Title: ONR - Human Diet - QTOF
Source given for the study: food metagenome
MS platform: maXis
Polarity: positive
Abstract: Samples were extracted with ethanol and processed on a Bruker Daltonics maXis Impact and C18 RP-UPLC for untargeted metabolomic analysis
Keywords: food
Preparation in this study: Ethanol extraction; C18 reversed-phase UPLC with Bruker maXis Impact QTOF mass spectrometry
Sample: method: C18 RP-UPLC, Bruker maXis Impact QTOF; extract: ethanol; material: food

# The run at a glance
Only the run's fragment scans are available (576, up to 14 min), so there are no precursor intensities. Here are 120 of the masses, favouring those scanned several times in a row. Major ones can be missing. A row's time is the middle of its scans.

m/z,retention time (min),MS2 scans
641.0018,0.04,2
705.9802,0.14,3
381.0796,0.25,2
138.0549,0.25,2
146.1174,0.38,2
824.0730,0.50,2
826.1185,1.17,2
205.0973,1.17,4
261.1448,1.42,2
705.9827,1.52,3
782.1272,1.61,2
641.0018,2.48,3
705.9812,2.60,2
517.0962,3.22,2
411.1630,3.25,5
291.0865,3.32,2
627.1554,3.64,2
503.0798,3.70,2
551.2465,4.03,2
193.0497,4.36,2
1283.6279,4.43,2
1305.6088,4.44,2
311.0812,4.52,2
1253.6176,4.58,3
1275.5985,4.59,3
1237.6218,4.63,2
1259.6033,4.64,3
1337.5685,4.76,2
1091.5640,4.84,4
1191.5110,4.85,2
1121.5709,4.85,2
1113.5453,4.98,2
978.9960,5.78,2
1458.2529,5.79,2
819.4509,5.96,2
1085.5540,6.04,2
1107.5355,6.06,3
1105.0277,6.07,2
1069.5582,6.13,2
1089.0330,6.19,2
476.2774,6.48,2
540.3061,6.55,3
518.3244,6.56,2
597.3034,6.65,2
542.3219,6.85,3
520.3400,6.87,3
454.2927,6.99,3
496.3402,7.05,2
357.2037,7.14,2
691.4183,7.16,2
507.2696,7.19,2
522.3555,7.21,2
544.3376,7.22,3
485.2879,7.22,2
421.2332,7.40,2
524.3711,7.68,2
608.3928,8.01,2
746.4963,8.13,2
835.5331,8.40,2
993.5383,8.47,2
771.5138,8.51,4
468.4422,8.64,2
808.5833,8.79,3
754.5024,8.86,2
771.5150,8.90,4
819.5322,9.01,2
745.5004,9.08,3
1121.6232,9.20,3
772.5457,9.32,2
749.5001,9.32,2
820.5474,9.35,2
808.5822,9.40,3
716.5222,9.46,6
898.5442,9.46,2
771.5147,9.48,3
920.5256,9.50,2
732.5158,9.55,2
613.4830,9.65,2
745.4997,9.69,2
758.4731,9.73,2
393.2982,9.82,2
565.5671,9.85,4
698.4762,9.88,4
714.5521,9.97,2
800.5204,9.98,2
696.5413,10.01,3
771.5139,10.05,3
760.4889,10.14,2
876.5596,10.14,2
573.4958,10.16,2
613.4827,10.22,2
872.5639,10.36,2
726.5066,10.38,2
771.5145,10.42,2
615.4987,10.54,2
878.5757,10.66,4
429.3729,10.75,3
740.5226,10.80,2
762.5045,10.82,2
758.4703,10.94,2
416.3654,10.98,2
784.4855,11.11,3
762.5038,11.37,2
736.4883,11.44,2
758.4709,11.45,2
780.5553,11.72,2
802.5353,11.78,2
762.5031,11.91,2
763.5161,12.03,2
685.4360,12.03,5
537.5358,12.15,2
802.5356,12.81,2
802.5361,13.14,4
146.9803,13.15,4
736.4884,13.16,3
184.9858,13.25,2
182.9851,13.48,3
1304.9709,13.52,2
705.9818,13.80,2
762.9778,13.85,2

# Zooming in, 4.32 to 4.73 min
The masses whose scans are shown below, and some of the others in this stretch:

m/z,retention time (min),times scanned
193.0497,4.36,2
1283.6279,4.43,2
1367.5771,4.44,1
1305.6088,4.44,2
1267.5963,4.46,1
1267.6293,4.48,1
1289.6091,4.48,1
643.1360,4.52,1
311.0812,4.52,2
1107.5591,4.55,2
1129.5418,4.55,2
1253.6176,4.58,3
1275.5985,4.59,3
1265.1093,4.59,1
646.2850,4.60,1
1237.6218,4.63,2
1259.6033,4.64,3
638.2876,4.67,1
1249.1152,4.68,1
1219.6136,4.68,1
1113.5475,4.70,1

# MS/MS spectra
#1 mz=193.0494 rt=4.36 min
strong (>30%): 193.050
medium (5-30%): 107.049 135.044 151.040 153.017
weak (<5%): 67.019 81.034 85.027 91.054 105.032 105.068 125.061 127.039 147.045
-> Ion formula probably C10H9O4+. May be an in-source fragment. Estimated probability 0.59.
Peak formulas, by exact mass:
67.019 C4H3O+
81.034 C5H5O+
91.054 C7H7+
107.049 C7H7O+ (C3H2O3 lost)
127.039 C6H7O3+ (C4H2O lost)
135.044 C8H7O2+ (C2H2O2 lost)
151.040 C8H7O3+ (C2H2O lost)
193.050 C10H9O4+ (precursor)

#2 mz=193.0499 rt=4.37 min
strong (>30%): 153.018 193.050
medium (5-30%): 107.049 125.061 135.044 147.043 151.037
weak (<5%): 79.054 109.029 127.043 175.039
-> [M+H]+ of C10H8O4; a weak lead is Noreugenin, Cc1cc(=O)c2c(O)cc(O)cc2o1 or something close to it. Estimated probability 0.53.
Structure candidates for C10H8O4 [M+H]+, most likely first:
Noreugenin, Cc1cc(=O)c2c(O)cc(O)cc2o1: 46%
2,7-dimethylpyrano[2,3-b]pyran-4,5-dione, Cc1cc(=O)c2c(=O)cc(C)oc2o1: 4%
none of these: 50%
Peak formulas, by exact mass:
79.054 C6H7+
107.049 C7H7O+ (C3H2O3 lost)
109.029 C6H5O2+ (C4H4O2 lost)
135.044 C8H7O2+ (C2H2O2 lost)
153.018 C7H5O4+ (C3H4 lost)
175.039 C10H7O3+ (H2O lost)
193.050 C10H9O4+ (precursor)

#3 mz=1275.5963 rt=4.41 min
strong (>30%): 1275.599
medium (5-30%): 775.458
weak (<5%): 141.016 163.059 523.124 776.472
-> Ion formula probably C61H95O28+. A better scan would help confirm this.

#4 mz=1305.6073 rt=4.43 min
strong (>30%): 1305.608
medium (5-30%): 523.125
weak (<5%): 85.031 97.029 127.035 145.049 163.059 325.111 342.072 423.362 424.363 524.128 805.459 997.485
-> The ion is C60H98NaO29+. This ion alone may not settle the call.

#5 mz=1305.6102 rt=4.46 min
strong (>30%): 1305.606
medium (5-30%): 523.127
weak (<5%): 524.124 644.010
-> The ion is C60H98NaO29+. This ion alone may not settle the call.

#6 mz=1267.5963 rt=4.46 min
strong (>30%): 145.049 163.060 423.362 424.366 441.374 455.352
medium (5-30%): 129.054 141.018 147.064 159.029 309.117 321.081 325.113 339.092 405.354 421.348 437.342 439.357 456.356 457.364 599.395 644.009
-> [M+H]+ of C59H94O29; a weak lead is dianversicoside G, CC1(C)CCC2(C(=O)OC3OC(COC4OC(CO)C(O)C(O)C4OC4OC(CO)C(O)C(O)C4O)C(O)C(OC4OC(CO)C(O)C(O)C4O)C3O)CCC3(C)C(=CCC4C5(C)CCC(OC6OCC(O)C(O)C6O)C(C)(C(=O)O)C5CCC43C)C2C1 or something close to it. Estimated probability 0.69. Likely class: Prenol lipids.
Peak formulas, by exact mass:
129.054 C6H9O3+
141.018 C6H5O4+
145.049 C6H9O4+
159.029 C6H7O5+
163.060 C6H11O5+
309.117 C12H21O9+
325.113 C12H21O10+
339.092 C12H19O11+
421.348 C30H45O+
423.362 C30H47O+
437.342 C30H45O2+
439.357 C30H47O2+
441.374 C30H49O2+
455.352 C30H47O3+

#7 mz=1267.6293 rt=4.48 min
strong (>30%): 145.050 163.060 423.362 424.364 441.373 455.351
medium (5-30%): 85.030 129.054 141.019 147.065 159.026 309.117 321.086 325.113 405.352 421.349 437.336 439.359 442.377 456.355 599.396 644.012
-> [M+H]+ of C60H98O28; a weak lead is CC1OC(OC2C(OC3C(OC4CCC5(C)C(CCC6(C)C5CC=C5C7CC(C)(C)CC(OC8OC(CO)C(O)C(O)C8OC8OC(CO)C(O)C(O)C8O)C7(C)CCC56C)C4(C)CO)OC(C(=O)O)C(O)C3O)OC(CO)C(O)C2O)C(O)C(O)C1O or something close to it. Estimated probability 0.51. Likely class: Prenol lipids.
Peak formulas, by exact mass:
129.054 C6H9O3+
141.019 C6H5O4+
145.050 C6H9O4+
147.065 C6H11O4+
163.060 C6H11O5+
325.113 C12H21O10+
405.352 C30H45+
423.362 C30H47O+
441.373 C30H49O2+

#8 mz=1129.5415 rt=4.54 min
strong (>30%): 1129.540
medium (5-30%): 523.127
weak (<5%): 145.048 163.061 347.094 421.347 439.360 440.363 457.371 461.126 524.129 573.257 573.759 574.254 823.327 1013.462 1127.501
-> Ion formula probably C53H86NaO24+.

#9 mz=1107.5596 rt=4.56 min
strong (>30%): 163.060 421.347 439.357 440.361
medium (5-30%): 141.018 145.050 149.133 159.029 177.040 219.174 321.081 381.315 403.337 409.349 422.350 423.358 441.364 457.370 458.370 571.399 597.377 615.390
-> C53H86O24, [M+H]+: CC1(C)CC2C3=CCC4C5(C)CCC(OC6OC(C(=O)O)C(O)C(O)C6OC6OC(CO)C(O)C(O)C6O)C(C)(CO)C5CCC4(C)C3(C)CCC2(C)C(OC2OCC(O)C(OC3OC(CO)C(O)C(O)C3O)C2O)C1O or an isomer (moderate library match). Class: Prenol lipids.
Peak formulas, by exact mass:
141.018 C6H5O4+
145.050 C6H9O4+
149.133 C11H17+
159.029 C6H7O5+
163.060 C6H11O5+
219.174 C15H23O+
321.081 C12H17O10+
381.315 C27H41O+
421.347 C30H45O+
439.357 C30H47O2+
615.390 C36H55O8+

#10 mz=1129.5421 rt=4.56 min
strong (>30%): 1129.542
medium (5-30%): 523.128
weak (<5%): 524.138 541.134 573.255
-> Comes out with scan 9, and the two masses fit one molecule, C53H86O24, as [M+H]+ there and [M+Na]+ here. The ion is then C53H86NaO24+.

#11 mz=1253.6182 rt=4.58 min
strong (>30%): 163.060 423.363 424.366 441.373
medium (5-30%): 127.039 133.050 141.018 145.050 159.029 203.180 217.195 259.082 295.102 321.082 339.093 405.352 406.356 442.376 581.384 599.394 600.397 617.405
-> [M+H]+ of C59H96O28; a weak lead is CC1(C)CC(OC2OCC(O)C(O)C2OC2OC(CO)C(O)C(O)C2O)C2(C)CCC3(C)C(=CCC4C5(C)CCC(OC6OC(C(=O)O)C(O)C(O)C6OC6OC(CO)C(O)C(O)C6OC6OC(CO)C(O)C(O)C6O)C(C)(CO)C5CCC43C)C2C1 or something close to it. Estimated probability 0.51.
Peak formulas, by exact mass:
127.039 C6H7O3+
133.050 C5H9O4+
141.018 C6H5O4+
145.050 C6H9O4+
159.029 C6H7O5+
163.060 C6H11O5+
203.180 C15H23+
217.195 C16H25+
259.082 C11H15O7+
295.102 C11H19O9+
321.082 C12H17O10+
339.093 C12H19O11+
405.352 C30H45+
423.363 C30H47O+
441.373 C30H49O2+

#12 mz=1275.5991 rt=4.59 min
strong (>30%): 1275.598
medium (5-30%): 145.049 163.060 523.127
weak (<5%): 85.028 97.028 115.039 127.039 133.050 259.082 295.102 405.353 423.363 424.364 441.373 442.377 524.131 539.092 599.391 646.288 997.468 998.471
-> Comes out with scan 11, and together they fit one molecule, C59H96O28, as [M+H]+ there and [M+Na]+ here. So this ion is probably C59H96NaO28+.
Peak formulas, by exact mass:
85.028 C4H5O2+
97.028 C5H5O2+
115.039 C5H7O3+
127.039 C6H7O3+
133.050 C5H9O4+
145.049 C6H9O4+
163.060 C6H11O5+
259.082 C11H15O7+
295.102 C11H19O9+
405.353 C30H45+
423.363 C30H47O+
441.373 C30H49O2+
1275.598 C59H96NaO28+ (precursor)

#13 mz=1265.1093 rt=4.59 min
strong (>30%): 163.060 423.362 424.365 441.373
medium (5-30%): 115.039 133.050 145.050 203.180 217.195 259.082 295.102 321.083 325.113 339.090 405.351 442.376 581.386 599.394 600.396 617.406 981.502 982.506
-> By mass alone: 163.060 C6H11O5+, 145.050 C6H9O4+, 133.050 C5H9O4+, 115.039 C5H7O3+. Formula: undetermined. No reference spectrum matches.

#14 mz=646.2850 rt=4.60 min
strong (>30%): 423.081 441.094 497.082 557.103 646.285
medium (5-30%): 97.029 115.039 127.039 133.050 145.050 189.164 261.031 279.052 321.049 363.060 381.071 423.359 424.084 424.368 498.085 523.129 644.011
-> By mass alone: 145.050 C6H9O4+, 133.050 C5H9O4+, 127.039 C6H7O3+, 115.039 C5H7O3+. Formula: undetermined. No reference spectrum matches.

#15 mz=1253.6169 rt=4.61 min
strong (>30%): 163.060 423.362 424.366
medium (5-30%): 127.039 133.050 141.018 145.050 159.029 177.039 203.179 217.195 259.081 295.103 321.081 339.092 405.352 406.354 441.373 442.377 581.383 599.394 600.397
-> [M+H]+ of C59H96O28; a weak lead is CC1(C)CC(OC2OCC(O)C(O)C2OC2OC(CO)C(O)C(O)C2O)C2(C)CCC3(C)C(=CCC4C5(C)CCC(OC6OC(C(=O)O)C(O)C(O)C6OC6OC(CO)C(O)C(O)C6OC6OC(CO)C(O)C(O)C6O)C(C)(CO)C5CCC43C)C2C1 or something close to it. Estimated probability 0.51.
Peak formulas, by exact mass:
127.039 C6H7O3+
133.050 C5H9O4+
141.018 C6H5O4+
145.050 C6H9O4+
159.029 C6H7O5+
163.060 C6H11O5+
177.039 C6H9O6+
203.179 C15H23+
217.195 C16H25+
259.081 C11H15O7+
295.103 C11H19O9+
321.081 C12H17O10+
339.092 C12H19O11+
405.352 C30H45+
423.362 C30H47O+
441.373 C30H49O2+

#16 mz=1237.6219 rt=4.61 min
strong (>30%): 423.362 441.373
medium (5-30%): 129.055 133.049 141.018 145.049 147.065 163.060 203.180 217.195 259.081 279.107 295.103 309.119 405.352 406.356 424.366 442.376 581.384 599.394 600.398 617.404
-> Ion C59H97O27+, likely [M+H]+ of C59H96O27; structure open. Estimated probability 0.96.
Structure candidates for C59H96O27 [M+H]+, most likely first:
CC1OC(OC2C(OC3C(C(=O)O)OC(OC4CCC5(C)C(CCC6(C)C5CCC57OCC8(CCC(C)(C)CC85)C(O)CC67C)C4(C)C)C(OC4OC(CO)C(OC5OC(CO)C(O)C5O)C(O)C4O)C3O)OC(CO)C(O)C2O)C(O)C(O)C1O: 7%
CC1OC(OC2C(OC3C(O)C(C(=O)O)OC(OC4CCC5(C)C(CCC6(C)C5CCC57OCC8(CCC(C)(C)CC85)C(O)CC67C)C4(C)C)C3OC3OC(CO)C(OC4OCC(O)C(O)C4O)C(O)C3O)OC(CO)C(O)C2O)C(O)C(O)C1O: 6%
CC1OC(OC2C(OC3C(OC4CCC5(C)C(CCC6(C)C5CC=C5C7CC(C)(C)CC(OC8OCC(O)C(O)C8OC8OC(CO)C(O)C(O)C8O)C7(C)CCC56C)C4(C)CO)OC(C(=O)O)C(O)C3O)OC(CO)C(O)C2O)C(O)C(O)C1O: 4%
none of these: 83%
Peak formulas, by exact mass:
129.055 C6H9O3+
133.049 C5H9O4+
141.018 C6H5O4+
145.049 C6H9O4+
147.065 C6H11O4+
163.060 C6H11O5+
203.180 C15H23+
217.195 C16H25+
259.081 C11H15O7+
279.107 C11H19O8+
295.103 C11H19O9+
309.119 C12H21O9+
405.352 C30H45+
423.362 C30H47O+
441.373 C30H49O2+

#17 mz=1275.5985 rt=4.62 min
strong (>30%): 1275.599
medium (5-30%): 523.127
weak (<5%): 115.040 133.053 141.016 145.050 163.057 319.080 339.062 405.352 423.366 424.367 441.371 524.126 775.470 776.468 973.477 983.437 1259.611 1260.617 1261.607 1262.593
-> Elutes with scan 11, and the two masses fit one molecule, C59H96O28, as [M+H]+ there and [M+Na]+ here. So this ion is probably C59H96NaO28+.

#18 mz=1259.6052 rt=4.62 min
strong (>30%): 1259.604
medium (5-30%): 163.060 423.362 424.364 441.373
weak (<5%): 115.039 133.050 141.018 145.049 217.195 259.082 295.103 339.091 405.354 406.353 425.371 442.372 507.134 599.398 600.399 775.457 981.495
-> Appears at about the same time as scan 16, and the two masses fit one molecule, C59H96O27, as [M+H]+ there and [M+Na]+ here. The ion is then C59H96NaO27+.
Structure candidates for C59H96O27 [M+Na]+, most likely first:
Leonloside D, CC1OC(OC2C(CO)OC(OCC3OC(OC(=O)C45CCC(C)(C)CC4C4=CCC6C7(C)CCC(OC8OCC(OC9OC(CO)C(O)C(O)C9O)C(O)C8O)C(C)(CO)C7CCC6(C)C4(C)CC5)C(O)C(O)C3O)C(O)C2O)C(O)C(O)C1O: 18%
Macranthoidin A, CC1OC(OC2C(OC3CCC4(C)C(CCC5(C)C4CC=C4C6CC(C)(C)CCC6(C(=O)OC6OC(COC7OC(CO)C(O)C(O)C7O)C(O)C(O)C6O)CCC45C)C3(C)CO)OCC(O)C2O)C(O)C(OC2OC(CO)C(O)C(O)C2O)C1O: 10%
CC1OC(OC2C(OC3C(OC4CCC5(C)C(CCC6(C)C5CC=C5C7CC(C)(C)CC(OC8OCC(O)C(O)C8OC8OC(CO)C(O)C(O)C8O)C7(C)CCC56C)C4(C)CO)OC(C(=O)O)C(O)C3O)OC(CO)C(O)C2O)C(O)C(O)C1O: 6%
CC1OC(OC2C(OC3C(OC4CC(C)(CO)C5CCC6(C)C(CC=C7C8CC(C)(C)CC(OC9OCC(O)C(O)C9OC9OC(CO)C(O)C(O)C9O)C8(C)CCC76C)C5(C)C4)OC(C(=O)O)C(O)C3O)OC(CO)C(O)C2O)C(O)C(O)C1O: 5%
Cauloside G, CC1OC(OC2C(CO)OC(OCC3OC(OC(=O)C45CCC(C)(C)CC4C4=CCC6C7(C)CCC(OC8OCC(O)C(O)C8OC8OC(CO)C(O)C(O)C8O)C(C)(CO)C7CCC6(C)C4(C)CC5)C(O)C(O)C3O)C(O)C2O)C(O)C(O)C1O: 3%
none of these: 58%
Peak formulas, by exact mass:
115.039 C5H7O3+
133.050 C5H9O4+
141.018 C6H5O4+
145.049 C6H9O4+
163.060 C6H11O5+
217.195 C16H25+
259.082 C11H15O7+
295.103 C11H19O9+
339.091 C10H20NaO11+
423.362 C30H47O+
441.373 C30H49O2+
981.495 C39H81O27+
1259.604 C59H96NaO27+ (precursor)

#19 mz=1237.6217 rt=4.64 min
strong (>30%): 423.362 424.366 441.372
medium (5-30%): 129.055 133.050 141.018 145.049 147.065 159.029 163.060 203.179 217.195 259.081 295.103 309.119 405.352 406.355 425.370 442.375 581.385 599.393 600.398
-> Ion C59H97O27+, likely [M+H]+ of C59H96O27; structure open. Estimated probability 0.96.
Structure candidates for C59H96O27 [M+H]+, most likely first:
CC1OC(OC2C(OC3C(C(=O)O)OC(OC4CCC5(C)C(CCC6(C)C5CCC57OCC8(CCC(C)(C)CC85)C(O)CC67C)C4(C)C)C(OC4OC(CO)C(OC5OC(CO)C(O)C5O)C(O)C4O)C3O)OC(CO)C(O)C2O)C(O)C(O)C1O: 7%
CC1OC(OC2C(OC3C(O)C(C(=O)O)OC(OC4CCC5(C)C(CCC6(C)C5CCC57OCC8(CCC(C)(C)CC85)C(O)CC67C)C4(C)C)C3OC3OC(CO)C(OC4OCC(O)C(O)C4O)C(O)C3O)OC(CO)C(O)C2O)C(O)C(O)C1O: 6%
CC1OC(OC2C(OC3C(OC4CCC5(C)C(CCC6(C)C5CC=C5C7CC(C)(C)CC(OC8OCC(O)C(O)C8OC8OC(CO)C(O)C(O)C8O)C7(C)CCC56C)C4(C)CO)OC(C(=O)O)C(O)C3O)OC(CO)C(O)C2O)C(O)C(O)C1O: 4%
none of these: 83%
Peak formulas, by exact mass:
129.055 C6H9O3+
133.050 C5H9O4+
141.018 C6H5O4+
145.049 C6H9O4+
147.065 C6H11O4+
159.029 C6H7O5+
163.060 C6H11O5+
203.179 C15H23+
217.195 C16H25+
259.081 C11H15O7+
295.103 C11H19O9+
309.119 C12H21O9+
405.352 C30H45+
423.362 C30H47O+
441.372 C30H49O2+

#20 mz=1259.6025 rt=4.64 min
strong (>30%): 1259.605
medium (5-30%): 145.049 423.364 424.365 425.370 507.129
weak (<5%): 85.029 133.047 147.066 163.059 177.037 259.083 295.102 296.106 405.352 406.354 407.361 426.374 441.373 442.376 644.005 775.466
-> Comes out with scan 16, and together they fit one molecule, C59H96O27, as [M+H]+ there and [M+Na]+ here. So this ion is probably C59H96NaO27+.

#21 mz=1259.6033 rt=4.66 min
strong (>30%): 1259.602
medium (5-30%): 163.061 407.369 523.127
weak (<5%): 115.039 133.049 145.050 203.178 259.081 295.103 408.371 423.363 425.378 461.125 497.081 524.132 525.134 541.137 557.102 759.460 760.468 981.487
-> Comes out with scan 16, and the two masses fit one molecule, C59H96O27, as [M+H]+ there and [M+Na]+ here. That would make the ion C59H96NaO27+.

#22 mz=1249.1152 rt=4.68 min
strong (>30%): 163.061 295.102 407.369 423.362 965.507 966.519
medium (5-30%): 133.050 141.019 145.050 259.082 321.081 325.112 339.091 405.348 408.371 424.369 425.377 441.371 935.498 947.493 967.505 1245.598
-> By mass alone: 145.050 C6H9O4+. Formula: undetermined. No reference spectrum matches.

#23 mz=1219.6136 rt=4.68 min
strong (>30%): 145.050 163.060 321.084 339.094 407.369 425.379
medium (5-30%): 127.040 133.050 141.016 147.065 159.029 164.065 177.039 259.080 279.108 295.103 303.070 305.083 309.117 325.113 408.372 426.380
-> Ion formula probably C59H95O26+. Estimated probability 0.60. Likely class: Prenol lipids.
Structure candidates for C59H96O27 [M+H-H2O]+, most likely first:
CC1OC(OC2C(OC3C(O)C(C(=O)O)OC(OC4CCC5(C)C(CCC6(C)C5CCC57OCC8(CCC(C)(C)CC85)C(O)CC67C)C4(C)C)C3OC3OC(CO)C(OC4OCC(O)C(O)C4O)C(O)C3O)OC(CO)C(O)C2O)C(O)C(O)C1O: 10%
none of these: 90%
Peak formulas, by exact mass:
127.040 C6H7O3+
133.050 C5H9O4+
145.050 C6H9O4+
147.065 C6H11O4+
159.029 C6H7O5+
163.060 C6H11O5+
177.039 C6H9O6+
279.108 C11H19O8+
295.103 C11H19O9+
309.117 C12H21O9+
325.113 C12H21O10+
407.369 C30H47+
425.379 C30H49O+

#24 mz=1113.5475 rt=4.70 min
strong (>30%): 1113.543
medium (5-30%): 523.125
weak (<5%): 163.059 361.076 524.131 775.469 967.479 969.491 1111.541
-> The ion is C53H86NaO23+. This ion alone may not settle the call.

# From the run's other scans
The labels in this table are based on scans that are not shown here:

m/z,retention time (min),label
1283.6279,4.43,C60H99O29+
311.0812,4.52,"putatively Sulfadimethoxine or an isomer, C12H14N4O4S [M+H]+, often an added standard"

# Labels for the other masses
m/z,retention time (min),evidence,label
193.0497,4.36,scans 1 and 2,"tentatively Noreugenin or an isomer, C10H8O4 [M+H]+"
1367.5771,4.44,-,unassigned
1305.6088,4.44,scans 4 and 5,probably C60H98NaO29+
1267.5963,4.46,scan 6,"tentatively dianversicoside G or an isomer, C59H94O29 [M+H]+"
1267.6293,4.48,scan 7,"tentatively CC1OC(OC2C(OC3C(OC4CCC5(C)C(CCC6(C)C5CC=C5C7CC(C)(C)CC(OC8OC(CO)C(O)C(O)C8OC8OC(CO)C(O)C(O)C8O)C7(C)CCC56C)C4(C)CO)OC(C(=O)O)C(O)C3O)OC(CO)C(O)C2O)C(O)C(O)C1O or an isomer, C60H98O28 [M+H]+"
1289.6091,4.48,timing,probably [M+Na]+ of the molecule that gives 1267.6293 (C60H98O28)
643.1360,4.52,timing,"probably [2M+Na]+ of the molecule that gives 311.0812 (putatively Sulfadimethoxine or an isomer), often an added standard"
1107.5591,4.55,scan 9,"tentatively CC1(C)CC2C3=CCC4C5(C)CCC(OC6OC(C(=O)O)C(O)C(O)C6OC6OC(CO)C(O)C(O)C6O)C(C)(CO)C5CCC4(C)C3(C)CCC2(C)C(OC2OCC(O)C(OC3OC(CO)C(O)C(O)C3O)C2O)C1O or an isomer, C53H86O24 [M+H]+"
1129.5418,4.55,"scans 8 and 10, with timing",probably [M+Na]+ of the molecule that gives 1107.5591 (C53H86O24)
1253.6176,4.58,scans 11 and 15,"tentatively CC1(C)CC(OC2OCC(O)C(O)C2OC2OC(CO)C(O)C(O)C2O)C2(C)CCC3(C)C(=CCC4C5(C)CCC(OC6OC(C(=O)O)C(O)C(O)C6OC6OC(CO)C(O)C(O)C6OC6OC(CO)C(O)C(O)C6O)C(C)(CO)C5CCC43C)C2C1 or an isomer, C59H96O28 [M+H]+"
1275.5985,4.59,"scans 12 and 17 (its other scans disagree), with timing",probably [M+Na]+ of the molecule that gives 1253.6176 (C59H96O28)
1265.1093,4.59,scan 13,unassigned
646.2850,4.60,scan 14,unassigned
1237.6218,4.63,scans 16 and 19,probably C59H96O27 [M+H]+
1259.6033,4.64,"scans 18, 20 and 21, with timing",probably [M+Na]+ of the molecule that gives 1237.6218 (C59H96O27)
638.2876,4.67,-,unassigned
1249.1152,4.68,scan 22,unassigned
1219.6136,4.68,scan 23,tentatively C59H95O26+
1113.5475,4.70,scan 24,probably C53H86NaO23+

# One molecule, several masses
- At 4.48 min, 2 masses probably come from one molecule, tentatively CC1OC(OC2C(OC3C(OC4CCC5(C)C(CCC6(C)C5CC=C5C7CC(C)(C)CC(OC8OC(CO)C(O)C(O)C8OC8OC(CO)C(O)C(O)C8O)C7(C)CCC56C)C4(C)CO)OC(C(=O)O)C(O)C3O)OC(CO)C(O)C2O)C(O)C(O)C1O or an isomer (C60H98O28): 1267.6293 [M+H]+ and 1289.6091 [M+Na]+.
- At 4.52 min, 2 masses probably come from one molecule, putatively Sulfadimethoxine or an isomer (C12H14N4O4S), often an added standard: 311.0812 [M+H]+ and 643.1360 [2M+Na]+.
- At 4.55 min, 2 masses probably come from one molecule, tentatively CC1(C)CC2C3=CCC4C5(C)CCC(OC6OC(C(=O)O)C(O)C(O)C6OC6OC(CO)C(O)C(O)C6O)C(C)(CO)C5CCC4(C)C3(C)CCC2(C)C(OC2OCC(O)C(OC3OC(CO)C(O)C(O)C3O)C2O)C1O or an isomer (C53H86O24): 1107.5591 [M+H]+ and 1129.5418 [M+Na]+.
- At 4.58 min, 2 masses probably come from one molecule, tentatively CC1(C)CC(OC2OCC(O)C(O)C2OC2OC(CO)C(O)C(O)C2O)C2(C)CCC3(C)C(=CCC4C5(C)CCC(OC6OC(C(=O)O)C(O)C(O)C6OC6OC(CO)C(O)C(O)C6OC6OC(CO)C(O)C(O)C6O)C(C)(CO)C5CCC43C)C2C1 or an isomer (C59H96O28): 1253.6176 [M+H]+ and 1275.5985 [M+Na]+.
- At 4.63 min, 2 masses probably come from one molecule, C59H96O27: 1237.6218 [M+H]+ and 1259.6033 [M+Na]+.